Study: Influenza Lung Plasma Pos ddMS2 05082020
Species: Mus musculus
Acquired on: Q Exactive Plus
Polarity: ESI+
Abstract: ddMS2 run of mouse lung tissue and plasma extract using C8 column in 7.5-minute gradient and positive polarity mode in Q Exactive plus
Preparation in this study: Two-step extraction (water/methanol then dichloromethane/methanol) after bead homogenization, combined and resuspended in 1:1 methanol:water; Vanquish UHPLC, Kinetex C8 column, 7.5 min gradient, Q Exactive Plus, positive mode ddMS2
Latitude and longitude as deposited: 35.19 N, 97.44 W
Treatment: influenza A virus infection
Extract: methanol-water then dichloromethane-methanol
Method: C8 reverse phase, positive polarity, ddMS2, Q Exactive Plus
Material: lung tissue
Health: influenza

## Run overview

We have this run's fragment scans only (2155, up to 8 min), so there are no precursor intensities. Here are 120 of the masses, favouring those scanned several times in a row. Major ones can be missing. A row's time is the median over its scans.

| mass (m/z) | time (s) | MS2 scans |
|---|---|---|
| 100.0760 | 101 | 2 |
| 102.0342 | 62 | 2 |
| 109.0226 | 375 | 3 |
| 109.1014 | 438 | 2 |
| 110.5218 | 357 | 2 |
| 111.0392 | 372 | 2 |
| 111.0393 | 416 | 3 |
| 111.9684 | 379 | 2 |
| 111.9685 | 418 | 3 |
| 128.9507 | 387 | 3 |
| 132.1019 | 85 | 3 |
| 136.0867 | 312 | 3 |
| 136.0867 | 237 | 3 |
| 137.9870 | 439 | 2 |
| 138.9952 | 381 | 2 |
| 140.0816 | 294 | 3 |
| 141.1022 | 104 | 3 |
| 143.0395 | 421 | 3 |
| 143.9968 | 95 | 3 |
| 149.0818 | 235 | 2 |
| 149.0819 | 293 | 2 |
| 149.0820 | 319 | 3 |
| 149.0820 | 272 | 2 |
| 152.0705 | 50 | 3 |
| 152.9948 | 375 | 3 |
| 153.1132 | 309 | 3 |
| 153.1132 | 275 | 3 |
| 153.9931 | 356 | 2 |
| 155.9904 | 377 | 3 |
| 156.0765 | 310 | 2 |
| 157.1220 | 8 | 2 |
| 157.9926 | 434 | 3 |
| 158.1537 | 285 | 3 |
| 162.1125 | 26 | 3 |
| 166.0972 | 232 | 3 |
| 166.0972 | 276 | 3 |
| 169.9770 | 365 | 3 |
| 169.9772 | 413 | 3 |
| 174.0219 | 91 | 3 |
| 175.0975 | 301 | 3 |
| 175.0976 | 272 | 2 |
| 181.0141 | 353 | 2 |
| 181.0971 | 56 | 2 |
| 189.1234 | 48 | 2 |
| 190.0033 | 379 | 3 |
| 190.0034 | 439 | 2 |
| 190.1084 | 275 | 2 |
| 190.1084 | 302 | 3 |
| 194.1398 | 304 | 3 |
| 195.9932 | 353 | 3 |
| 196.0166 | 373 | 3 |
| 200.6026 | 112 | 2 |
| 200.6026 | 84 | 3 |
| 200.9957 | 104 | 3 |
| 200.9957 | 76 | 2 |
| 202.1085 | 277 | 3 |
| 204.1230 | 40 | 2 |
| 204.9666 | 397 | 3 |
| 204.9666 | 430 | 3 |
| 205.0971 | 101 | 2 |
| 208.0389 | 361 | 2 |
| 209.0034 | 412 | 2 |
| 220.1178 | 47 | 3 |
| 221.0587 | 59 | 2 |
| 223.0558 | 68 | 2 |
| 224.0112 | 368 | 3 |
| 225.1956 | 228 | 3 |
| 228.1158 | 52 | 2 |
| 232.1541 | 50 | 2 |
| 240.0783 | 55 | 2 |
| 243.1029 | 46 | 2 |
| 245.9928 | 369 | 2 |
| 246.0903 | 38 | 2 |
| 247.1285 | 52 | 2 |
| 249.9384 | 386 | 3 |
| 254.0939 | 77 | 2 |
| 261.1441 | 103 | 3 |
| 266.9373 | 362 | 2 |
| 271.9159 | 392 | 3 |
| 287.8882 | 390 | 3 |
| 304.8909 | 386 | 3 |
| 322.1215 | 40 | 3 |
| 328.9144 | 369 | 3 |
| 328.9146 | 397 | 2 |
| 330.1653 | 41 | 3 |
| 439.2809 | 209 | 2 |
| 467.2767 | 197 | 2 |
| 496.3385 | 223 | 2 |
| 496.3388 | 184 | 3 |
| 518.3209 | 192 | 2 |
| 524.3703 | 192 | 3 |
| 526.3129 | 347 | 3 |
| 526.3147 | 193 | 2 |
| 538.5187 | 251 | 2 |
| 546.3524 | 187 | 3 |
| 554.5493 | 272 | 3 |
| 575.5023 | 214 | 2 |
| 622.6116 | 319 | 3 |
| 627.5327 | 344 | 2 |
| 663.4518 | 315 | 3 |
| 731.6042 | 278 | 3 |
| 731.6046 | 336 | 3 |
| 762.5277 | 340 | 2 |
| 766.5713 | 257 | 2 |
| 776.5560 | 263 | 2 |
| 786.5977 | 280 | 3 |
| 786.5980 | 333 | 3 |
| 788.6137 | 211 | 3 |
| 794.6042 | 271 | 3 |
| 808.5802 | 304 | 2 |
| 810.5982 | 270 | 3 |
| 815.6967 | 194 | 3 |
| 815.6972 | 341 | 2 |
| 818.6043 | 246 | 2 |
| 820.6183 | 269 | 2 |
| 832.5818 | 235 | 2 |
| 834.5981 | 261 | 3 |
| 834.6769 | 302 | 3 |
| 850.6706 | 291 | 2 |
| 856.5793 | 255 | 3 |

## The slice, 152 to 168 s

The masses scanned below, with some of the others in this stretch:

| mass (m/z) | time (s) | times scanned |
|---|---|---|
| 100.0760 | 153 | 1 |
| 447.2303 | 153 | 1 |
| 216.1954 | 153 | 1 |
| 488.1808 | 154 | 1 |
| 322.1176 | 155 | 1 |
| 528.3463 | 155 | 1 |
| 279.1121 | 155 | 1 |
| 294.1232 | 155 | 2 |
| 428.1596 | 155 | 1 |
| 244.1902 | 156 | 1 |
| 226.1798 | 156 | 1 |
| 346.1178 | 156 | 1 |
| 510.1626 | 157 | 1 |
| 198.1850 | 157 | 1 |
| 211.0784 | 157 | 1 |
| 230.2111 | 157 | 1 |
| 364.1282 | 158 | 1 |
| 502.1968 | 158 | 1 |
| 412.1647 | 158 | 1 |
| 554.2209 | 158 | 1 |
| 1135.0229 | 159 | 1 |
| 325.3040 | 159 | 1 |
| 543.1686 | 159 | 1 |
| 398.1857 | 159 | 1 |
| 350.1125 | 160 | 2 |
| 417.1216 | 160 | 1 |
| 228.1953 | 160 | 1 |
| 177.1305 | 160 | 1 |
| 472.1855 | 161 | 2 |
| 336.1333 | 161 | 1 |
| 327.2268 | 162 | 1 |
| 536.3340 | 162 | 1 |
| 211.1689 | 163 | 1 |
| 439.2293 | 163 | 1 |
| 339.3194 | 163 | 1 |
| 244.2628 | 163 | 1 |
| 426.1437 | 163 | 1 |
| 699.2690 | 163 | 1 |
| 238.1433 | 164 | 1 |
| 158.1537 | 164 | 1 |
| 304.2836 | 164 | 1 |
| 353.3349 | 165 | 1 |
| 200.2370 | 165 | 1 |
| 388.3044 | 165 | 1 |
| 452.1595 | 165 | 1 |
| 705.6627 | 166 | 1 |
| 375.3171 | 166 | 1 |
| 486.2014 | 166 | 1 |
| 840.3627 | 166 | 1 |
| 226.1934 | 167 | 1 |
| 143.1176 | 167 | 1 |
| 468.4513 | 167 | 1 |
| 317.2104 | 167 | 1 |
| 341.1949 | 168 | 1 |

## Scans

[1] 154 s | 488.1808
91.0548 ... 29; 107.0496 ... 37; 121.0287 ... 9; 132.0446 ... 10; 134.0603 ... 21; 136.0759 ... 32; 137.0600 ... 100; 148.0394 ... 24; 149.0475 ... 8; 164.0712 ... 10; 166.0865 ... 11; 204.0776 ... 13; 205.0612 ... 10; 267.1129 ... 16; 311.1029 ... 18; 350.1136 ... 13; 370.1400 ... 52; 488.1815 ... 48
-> C27H26N3O6+; most likely C27H25N3O6 as [M+H]+. No structure assigned. This scan alone may not settle the call.
Annotated peaks:
  91.0548: C7H7+
  107.0496: C7H7O+
  121.0287: C7H5O2+
  132.0446: C8H6NO+
  134.0603: C8H8NO+
  136.0759: C8H10NO+
  137.0600: C8H9O2+
  148.0394: C8H6NO2+
  164.0712: C9H10NO2+
  166.0865: C9H12NO2+
  204.0776: C10H10N3O2+
  205.0612: C10H9N2O3+
  267.1129: C16H15N2O2+
  311.1029: C17H15N2O4+
  350.1136: C19H16N3O4+
  370.1400: C19H20N3O5+
  488.1815: C27H26N3O6+ precursor

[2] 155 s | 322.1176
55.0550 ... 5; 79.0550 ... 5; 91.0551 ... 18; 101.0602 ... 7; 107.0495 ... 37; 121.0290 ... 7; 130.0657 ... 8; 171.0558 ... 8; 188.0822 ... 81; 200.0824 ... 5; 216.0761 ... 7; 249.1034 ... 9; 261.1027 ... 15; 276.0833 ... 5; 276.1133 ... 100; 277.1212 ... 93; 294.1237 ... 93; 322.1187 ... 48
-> Ion formula probably C18H16N3O3+.
Annotated peaks:
  55.0550: C4H7+
  79.0550: C6H7+
  91.0551: C7H7+
  101.0602: C5H9O2+
  107.0495: C7H7O+
  121.0290: C7H5O2+
  130.0657: C9H8N+
  171.0558: C10H7N2O+
  188.0822: C10H10N3O+
  200.0824: C11H10N3O+
  249.1034: C16H13N2O+
  261.1027: C17H13N2O+
  276.1133: C17H14N3O+
  277.1212: C17H15N3O+•
  294.1237: C17H16N3O2+
  322.1187: C18H16N3O3+ precursor

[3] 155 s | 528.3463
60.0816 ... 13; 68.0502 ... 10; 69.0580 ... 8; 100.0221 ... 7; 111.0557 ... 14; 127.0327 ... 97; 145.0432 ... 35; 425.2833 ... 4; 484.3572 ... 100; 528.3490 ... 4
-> By mass alone: 111.0557 C5H7N2O+, 68.0502 C4H6N+, 60.0816 C3H10N+.

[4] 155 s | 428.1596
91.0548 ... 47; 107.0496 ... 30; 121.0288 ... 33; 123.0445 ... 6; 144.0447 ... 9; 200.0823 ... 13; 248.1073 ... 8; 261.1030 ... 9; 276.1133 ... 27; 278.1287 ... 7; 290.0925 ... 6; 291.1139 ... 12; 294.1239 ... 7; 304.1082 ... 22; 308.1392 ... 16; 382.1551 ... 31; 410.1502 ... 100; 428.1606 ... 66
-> C25H22N3O4+; most likely C25H21N3O4 as [M+H]+. No structure assigned.
Chance of each structure for C25H21N3O4 [M+H]+:
  O=C(Nc1ncc(-c2ccc(O)cc2)nc1Cc1ccccc1)C(O)c1ccc(O)cc1 (in silico) (0.12)
  other (0.88)
Annotated peaks:
  91.0548: C7H7+
  107.0496: C7H7O+
  121.0288: C7H5O2+
  123.0445: C7H7O2+
  144.0447: C9H6NO+
  200.0823: C11H10N3O+
  248.1073: C17H14NO+
  261.1030: C17H13N2O+
  276.1133: C17H14N3O+
  278.1287: C17H16N3O+
  290.0925: C17H12N3O2+
  291.1139: C18H15N2O2+
  294.1239: C17H16N3O2+
  304.1082: C18H14N3O2+
  308.1392: C18H18N3O2+
  382.1551: C24H20N3O2+
  410.1502: C25H20N3O3+
  428.1606: C25H22N3O4+ precursor

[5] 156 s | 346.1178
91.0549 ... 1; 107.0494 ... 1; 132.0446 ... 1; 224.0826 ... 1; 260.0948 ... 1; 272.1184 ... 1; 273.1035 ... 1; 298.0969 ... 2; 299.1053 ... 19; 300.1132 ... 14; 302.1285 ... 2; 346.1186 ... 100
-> C20H16N3O3+; most likely C20H15N3O3 as [M+H]+. No structure assigned.
Annotated peaks:
  91.0549: C7H7+
  107.0494: C7H7O+
  132.0446: C8H6NO+
  224.0826: C13H10N3O+
  272.1184: C18H14N3+
  273.1035: C18H13N2O+
  299.1053: C19H13N3O+•
  300.1132: C19H14N3O+
  302.1285: C19H16N3O+
  346.1186: C20H16N3O3+ precursor

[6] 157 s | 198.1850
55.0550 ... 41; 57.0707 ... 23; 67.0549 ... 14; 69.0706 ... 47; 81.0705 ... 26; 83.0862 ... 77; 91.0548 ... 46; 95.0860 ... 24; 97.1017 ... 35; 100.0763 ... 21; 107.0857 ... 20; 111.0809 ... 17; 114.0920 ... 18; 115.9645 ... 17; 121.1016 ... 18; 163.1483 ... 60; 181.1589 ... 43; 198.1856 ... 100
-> The ion is C12H24NO+. Class: Fatty Acyls.
Annotated peaks:
  55.0550: C4H7+
  57.0707: C4H9+
  67.0549: C5H7+
  69.0706: C5H9+
  81.0705: C6H9+
  83.0862: C6H11+
  91.0548: C7H7+
  95.0860: C7H11+
  97.1017: C7H13+
  100.0763: C5H10NO+
  107.0857: C8H11+
  111.0809: C7H11O+
  114.0920: C6H12NO+
  121.1016: C9H13+
  163.1483: C12H19+
  181.1589: C12H21O+
  198.1856: C12H24NO+ precursor

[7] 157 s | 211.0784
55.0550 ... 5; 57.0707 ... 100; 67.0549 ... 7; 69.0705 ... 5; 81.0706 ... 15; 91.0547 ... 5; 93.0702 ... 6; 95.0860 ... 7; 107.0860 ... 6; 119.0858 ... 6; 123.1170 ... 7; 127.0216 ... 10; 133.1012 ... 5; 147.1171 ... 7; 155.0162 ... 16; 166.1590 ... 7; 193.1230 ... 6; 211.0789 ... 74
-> Ion formula probably C11H15O2S+.
Annotated peaks:
  55.0550: C4H7+
  57.0707: C4H9+
  67.0549: C5H7+
  69.0705: C5H9+
  81.0706: C6H9+
  91.0547: C7H7+
  93.0702: C7H9+
  95.0860: C7H11+
  107.0860: C8H11+
  119.0858: C9H11+
  123.1170: C9H15+
  127.0216: C6H7OS+
  133.1012: C10H13+
  147.1171: C11H15+
  155.0162: C7H7O2S+
  211.0789: C11H15O2S+ precursor

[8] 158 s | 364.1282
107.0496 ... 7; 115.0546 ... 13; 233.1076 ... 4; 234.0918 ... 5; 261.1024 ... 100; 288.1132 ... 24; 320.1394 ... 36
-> C20H18N3O4+; most likely C20H17N3O4 as [M+H]+. No structure assigned.
Annotated peaks:
  107.0496: C7H7O+
  115.0546: C9H7+
  233.1076: C16H13N2+
  234.0918: C16H12NO+
  261.1024: C17H13N2O+
  288.1132: C18H14N3O+
  320.1394: C19H18N3O2+

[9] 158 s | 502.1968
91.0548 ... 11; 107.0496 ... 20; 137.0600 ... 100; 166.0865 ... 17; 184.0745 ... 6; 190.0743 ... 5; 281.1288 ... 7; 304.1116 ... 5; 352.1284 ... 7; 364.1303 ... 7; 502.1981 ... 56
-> C28H28N3O6+; most likely C28H27N3O6 as [M+H]+. No structure assigned.
Annotated peaks:
  91.0548: C7H7+
  107.0496: C7H7O+
  137.0600: C8H9O2+
  166.0865: C9H12NO2+
  281.1288: C17H17N2O2+
  364.1303: C20H18N3O4+
  502.1981: C28H28N3O6+ precursor

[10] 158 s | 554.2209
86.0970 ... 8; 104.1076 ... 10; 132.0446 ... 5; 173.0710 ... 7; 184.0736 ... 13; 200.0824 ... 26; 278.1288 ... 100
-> By mass alone: 104.1076 C5H14NO+, 86.0970 C5H12N+.

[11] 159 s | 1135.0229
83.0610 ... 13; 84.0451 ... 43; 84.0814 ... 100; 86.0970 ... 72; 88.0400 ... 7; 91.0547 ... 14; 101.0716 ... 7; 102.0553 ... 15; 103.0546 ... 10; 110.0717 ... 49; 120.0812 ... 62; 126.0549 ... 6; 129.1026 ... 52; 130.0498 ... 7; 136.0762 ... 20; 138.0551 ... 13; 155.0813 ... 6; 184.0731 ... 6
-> By mass alone: 136.0762 C8H10NO+, 130.0498 C5H8NO3+, 120.0812 C8H10N+, 110.0717 C5H8N3+, 103.0546 C8H7+, 102.0553 C4H8NO2+, 101.0716 C4H9N2O+, 91.0547 C7H7+, 88.0400 C3H6NO2+, 86.0970 C5H12N+, 84.0814 C5H10N+, 84.0451 C4H6NO+, 83.0610 C4H7N2+.

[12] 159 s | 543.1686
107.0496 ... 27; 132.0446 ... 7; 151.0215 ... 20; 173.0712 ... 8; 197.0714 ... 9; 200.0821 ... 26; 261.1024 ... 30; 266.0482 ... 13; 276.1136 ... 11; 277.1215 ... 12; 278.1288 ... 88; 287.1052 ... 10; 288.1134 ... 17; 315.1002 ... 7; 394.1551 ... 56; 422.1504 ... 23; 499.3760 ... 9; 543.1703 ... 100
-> By mass alone: 107.0496 C7H7O+.

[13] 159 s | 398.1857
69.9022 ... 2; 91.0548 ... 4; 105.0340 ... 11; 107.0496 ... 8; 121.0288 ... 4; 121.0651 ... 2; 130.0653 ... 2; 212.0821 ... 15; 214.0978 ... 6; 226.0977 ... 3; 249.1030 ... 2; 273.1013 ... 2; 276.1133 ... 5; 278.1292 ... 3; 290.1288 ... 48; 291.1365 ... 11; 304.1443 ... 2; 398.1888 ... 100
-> C25H24N3O2+; most likely C25H23N3O2 as [M+H]+. No structure assigned.
Annotated peaks:
  91.0548: C7H7+
  105.0340: C7H5O+
  107.0496: C7H7O+
  121.0288: C7H5O2+
  121.0651: C8H9O+
  130.0653: C9H8N+
  212.0821: C12H10N3O+
  214.0978: C12H12N3O+
  226.0977: C13H12N3O+
  249.1030: C16H13N2O+
  276.1133: C17H14N3O+
  278.1292: C17H16N3O+
  290.1288: C18H16N3O+
  291.1365: C18H17N3O+•
  304.1443: C19H18N3O+
  398.1888: C25H24N3O2+ precursor

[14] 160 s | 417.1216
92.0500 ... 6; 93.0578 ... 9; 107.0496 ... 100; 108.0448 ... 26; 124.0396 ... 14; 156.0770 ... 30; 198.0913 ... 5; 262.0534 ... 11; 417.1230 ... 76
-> Tentatively COc1cc(NS(=O)(=O)c2ccc(NCc3ccccc3O)cc2)nc(OC)n1 (C19H20N4O5S, [M+H]+). Class: Benzene and substituted derivatives.
Chance of each structure for C19H20N4O5S [M+H]+:
  COc1cc(NS(=O)(=O)c2ccc(NCc3ccccc3O)cc2)nc(OC)n1 (0.56)
  other (0.44)
Annotated peaks:
  92.0500: C6H6N+
  107.0496: C7H7O+
  108.0448: C6H6NO+
  124.0396: C6H6NO2+
  156.0770: C6H10N3O2+
  262.0534: C13H12NO3S+
  417.1230: C19H21N4O5S+ precursor

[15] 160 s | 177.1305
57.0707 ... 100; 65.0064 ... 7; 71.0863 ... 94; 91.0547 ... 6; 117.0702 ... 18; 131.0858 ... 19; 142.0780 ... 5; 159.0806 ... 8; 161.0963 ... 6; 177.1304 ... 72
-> C9H21OS+; most likely C9H20OS as [M+H]+. No structure assigned.
Annotated peaks:
  57.0707: C4H9+
  65.0064: CH5OS+
  71.0863: C5H11+
  177.1304: C9H21OS+ precursor

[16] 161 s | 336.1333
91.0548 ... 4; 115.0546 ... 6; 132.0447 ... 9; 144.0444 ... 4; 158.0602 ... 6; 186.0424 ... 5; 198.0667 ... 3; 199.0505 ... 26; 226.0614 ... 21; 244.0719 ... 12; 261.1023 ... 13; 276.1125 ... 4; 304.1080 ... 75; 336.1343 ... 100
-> Ion formula probably C19H18N3O3+.
Annotated peaks:
  91.0548: C7H7+
  115.0546: C9H7+
  132.0447: C8H6NO+
  144.0444: C9H6NO+
  158.0602: C10H8NO+
  198.0667: C11H8N3O+
  199.0505: C11H7N2O2+
  226.0614: C12H8N3O2+
  244.0719: C12H10N3O3+
  261.1023: C17H13N2O+
  304.1080: C18H14N3O2+
  336.1343: C19H18N3O3+ precursor

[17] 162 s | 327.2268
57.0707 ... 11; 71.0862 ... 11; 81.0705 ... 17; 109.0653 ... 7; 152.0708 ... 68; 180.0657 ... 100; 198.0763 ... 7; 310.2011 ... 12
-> C17H31N2O4+; most likely C17H27NO4 as [M+NH4]+. No structure assigned.
Annotated peaks:
  57.0707: C4H9+
  71.0862: C5H11+
  81.0705: C6H9+
  109.0653: C7H9O+
  152.0708: C8H10NO2+
  198.0763: C9H12NO4+
  310.2011: C17H28NO4+

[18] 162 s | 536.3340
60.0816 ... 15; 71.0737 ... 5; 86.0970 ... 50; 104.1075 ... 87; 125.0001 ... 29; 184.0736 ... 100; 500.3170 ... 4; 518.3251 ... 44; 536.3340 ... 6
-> Tentatively the lipid LPC 18:2;O (C26H50NO8P, [M+H]+).
Annotated peaks:
  60.0816: C3H10N+
  86.0970: C5H12N+
  104.1075: C5H14NO+
  125.0001: C2H6O4P+
  184.0736: C5H15NO4P+
  500.3170: C26H47NO6P+
  518.3251: C26H49NO7P+
  536.3340: C26H51NO8P+ precursor

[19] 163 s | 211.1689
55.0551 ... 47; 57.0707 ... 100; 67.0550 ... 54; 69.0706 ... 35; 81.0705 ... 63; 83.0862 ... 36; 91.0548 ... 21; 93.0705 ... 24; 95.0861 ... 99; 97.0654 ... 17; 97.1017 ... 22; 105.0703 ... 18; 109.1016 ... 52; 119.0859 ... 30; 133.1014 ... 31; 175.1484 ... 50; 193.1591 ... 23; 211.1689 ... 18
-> Probably FA 13:1;O, C13H24O3, as [M+H-H2O]+.
Annotated peaks:
  55.0551: C4H7+
  57.0707: C4H9+
  67.0550: C5H7+
  69.0706: C5H9+
  81.0705: C6H9+
  83.0862: C6H11+
  91.0548: C7H7+
  93.0705: C7H9+
  95.0861: C7H11+
  97.0654: C6H9O+
  97.1017: C7H13+
  105.0703: C8H9+
  109.1016: C8H13+
  133.1014: C10H13+
  175.1484: C13H19+
  193.1591: C13H21O+
  211.1689: C13H23O2+ precursor

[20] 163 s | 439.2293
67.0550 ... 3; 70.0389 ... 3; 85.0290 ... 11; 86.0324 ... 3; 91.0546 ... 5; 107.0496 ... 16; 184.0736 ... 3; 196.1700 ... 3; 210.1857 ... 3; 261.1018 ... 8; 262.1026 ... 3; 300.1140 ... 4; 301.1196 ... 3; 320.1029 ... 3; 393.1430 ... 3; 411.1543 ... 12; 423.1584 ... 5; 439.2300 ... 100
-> By mass alone: 107.0496 C7H7O+, 91.0546 C7H7+, 85.0290 C4H5O2+, 67.0550 C5H7+.

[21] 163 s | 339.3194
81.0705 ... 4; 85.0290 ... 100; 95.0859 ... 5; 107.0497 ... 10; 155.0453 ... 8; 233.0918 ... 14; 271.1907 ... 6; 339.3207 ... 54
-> By mass alone: 107.0497 C7H7O+, 85.0290 C4H5O2+.

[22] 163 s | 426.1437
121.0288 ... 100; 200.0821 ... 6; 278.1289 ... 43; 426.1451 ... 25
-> C25H20N3O4+; most likely C25H19N3O4 as [M+H]+. No structure assigned.
Chance of each structure for C25H19N3O4 [M+H]+:
  O=C(Nc1ncc(-c2ccc(O)cc2)nc1Cc1ccccc1)C(=O)c1ccc(O)cc1 (in silico) (0.20)
  other (0.80)
Annotated peaks:
  121.0288: C7H5O2+
  200.0821: C11H10N3O+
  278.1289: C17H16N3O+
  426.1451: C25H20N3O4+ precursor

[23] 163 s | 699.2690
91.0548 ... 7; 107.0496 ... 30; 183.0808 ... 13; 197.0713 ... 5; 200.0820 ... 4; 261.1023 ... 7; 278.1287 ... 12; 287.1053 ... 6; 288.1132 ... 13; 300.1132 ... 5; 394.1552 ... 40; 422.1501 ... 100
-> By mass alone: 107.0496 C7H7O+, 91.0548 C7H7+.

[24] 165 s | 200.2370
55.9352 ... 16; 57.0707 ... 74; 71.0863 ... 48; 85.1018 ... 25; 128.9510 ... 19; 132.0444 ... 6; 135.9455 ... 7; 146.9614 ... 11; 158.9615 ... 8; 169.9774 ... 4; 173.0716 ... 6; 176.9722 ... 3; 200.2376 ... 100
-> The ion is C13H30N+. Class: Organonitrogen compounds. This scan alone may not settle the call.
Annotated peaks:
  57.0707: C4H9+
  71.0863: C5H11+
  85.1018: C6H13+
  200.2376: C13H30N+ precursor

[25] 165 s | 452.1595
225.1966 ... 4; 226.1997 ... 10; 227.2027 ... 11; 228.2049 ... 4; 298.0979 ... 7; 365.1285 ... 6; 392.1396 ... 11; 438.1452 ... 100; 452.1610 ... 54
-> C27H22N3O4+; most likely C27H21N3O4 as [M+H]+. No structure assigned.
Annotated peaks:
  298.0979: C19H12N3O+
  365.1285: C24H17N2O2+
  392.1396: C25H18N3O2+
  438.1452: C26H20N3O4+
  452.1610: C27H22N3O4+ precursor

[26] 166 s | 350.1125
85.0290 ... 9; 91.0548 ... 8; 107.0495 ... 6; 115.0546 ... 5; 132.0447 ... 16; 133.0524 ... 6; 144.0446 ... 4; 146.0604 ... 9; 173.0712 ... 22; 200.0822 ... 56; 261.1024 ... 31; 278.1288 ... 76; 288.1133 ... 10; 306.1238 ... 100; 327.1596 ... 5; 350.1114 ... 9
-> C19H16N3O4+; most likely C19H15N3O4 as [M+H]+. No structure assigned.
Annotated peaks:
  85.0290: C4H5O2+
  91.0548: C7H7+
  107.0495: C7H7O+
  115.0546: C9H7+
  132.0447: C8H6NO+
  144.0446: C9H6NO+
  146.0604: C9H8NO+
  173.0712: C10H9N2O+
  200.0822: C11H10N3O+
  261.1024: C17H13N2O+
  278.1288: C17H16N3O+
  288.1133: C18H14N3O+
  306.1238: C18H16N3O2+
  350.1114: C19H16N3O4+ precursor

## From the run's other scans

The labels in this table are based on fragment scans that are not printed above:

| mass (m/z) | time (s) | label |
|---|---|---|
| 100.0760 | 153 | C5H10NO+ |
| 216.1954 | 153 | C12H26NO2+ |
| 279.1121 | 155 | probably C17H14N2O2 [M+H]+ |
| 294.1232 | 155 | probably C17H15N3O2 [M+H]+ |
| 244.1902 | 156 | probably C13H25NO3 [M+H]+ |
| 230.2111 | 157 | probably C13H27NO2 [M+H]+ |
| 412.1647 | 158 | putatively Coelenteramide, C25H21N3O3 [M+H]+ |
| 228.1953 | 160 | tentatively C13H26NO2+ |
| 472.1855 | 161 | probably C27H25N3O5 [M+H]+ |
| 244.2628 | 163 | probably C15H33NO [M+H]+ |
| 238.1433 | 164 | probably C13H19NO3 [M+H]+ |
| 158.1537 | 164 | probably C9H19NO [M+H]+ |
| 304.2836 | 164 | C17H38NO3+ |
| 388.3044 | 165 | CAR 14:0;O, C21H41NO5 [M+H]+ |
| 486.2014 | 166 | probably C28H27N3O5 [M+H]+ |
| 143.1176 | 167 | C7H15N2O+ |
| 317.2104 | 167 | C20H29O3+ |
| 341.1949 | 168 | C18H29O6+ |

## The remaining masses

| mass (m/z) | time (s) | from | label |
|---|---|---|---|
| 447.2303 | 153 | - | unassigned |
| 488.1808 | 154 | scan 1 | probably C27H25N3O6 [M+H]+ |
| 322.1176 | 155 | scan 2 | tentatively C18H16N3O3+ |
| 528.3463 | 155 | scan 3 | unassigned |
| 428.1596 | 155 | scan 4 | probably C25H21N3O4 [M+H]+ |
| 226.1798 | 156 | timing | probably [M+H-H2O]+ of the molecule that gives 244.1902 (C13H25NO3) |
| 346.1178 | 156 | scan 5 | probably C20H15N3O3 [M+H]+ |
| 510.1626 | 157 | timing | probably [M+Na]+ of the molecule that gives 488.1808 (C27H25N3O6) |
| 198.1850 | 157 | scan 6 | C12H24NO+ |
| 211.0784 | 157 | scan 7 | tentatively C11H15O2S+ |
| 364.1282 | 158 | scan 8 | probably C20H17N3O4 [M+H]+ |
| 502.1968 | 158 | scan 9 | probably C28H27N3O6 [M+H]+ |
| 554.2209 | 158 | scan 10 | unassigned |
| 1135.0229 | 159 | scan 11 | unassigned |
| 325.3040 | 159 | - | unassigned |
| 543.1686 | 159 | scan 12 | unassigned |
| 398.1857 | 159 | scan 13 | probably C25H23N3O2 [M+H]+ |
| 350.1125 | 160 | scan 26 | probably C19H15N3O4 [M+H]+ |
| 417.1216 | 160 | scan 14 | tentatively COc1cc(NS(=O)(=O)c2ccc(NCc3ccccc3O)cc2)nc(OC)n1, C19H20N4O5S [M+H]+ |
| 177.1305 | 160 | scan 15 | probably C9H20OS [M+H]+ |
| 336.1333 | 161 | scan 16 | tentatively C19H18N3O3+ |
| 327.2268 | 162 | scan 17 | probably C17H27NO4 [M+NH4]+ |
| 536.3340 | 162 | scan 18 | tentatively LPC 18:2;O, C26H50NO8P [M+H]+ |
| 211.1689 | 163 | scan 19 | likely FA 13:1;O, C13H24O3 [M+H-H2O]+ |
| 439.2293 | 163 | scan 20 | unassigned |
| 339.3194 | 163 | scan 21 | unassigned |
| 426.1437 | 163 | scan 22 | probably C25H19N3O4 [M+H]+ |
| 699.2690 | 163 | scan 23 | unassigned |
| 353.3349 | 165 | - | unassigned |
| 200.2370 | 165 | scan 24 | probably C13H30N+ |
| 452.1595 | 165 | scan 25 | probably C27H21N3O4 [M+H]+ |
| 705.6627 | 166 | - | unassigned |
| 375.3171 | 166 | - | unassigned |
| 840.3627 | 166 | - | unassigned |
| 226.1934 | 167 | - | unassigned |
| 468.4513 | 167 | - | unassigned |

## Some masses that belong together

- At 154 s, 2 masses probably come from one molecule, C27H25N3O6: 488.1808 [M+H]+ and 510.1626 [M+Na]+.
- At 156 s, 2 masses probably come from one molecule, C13H25NO3: 244.1902 [M+H]+ and 226.1798 [M+H-H2O]+.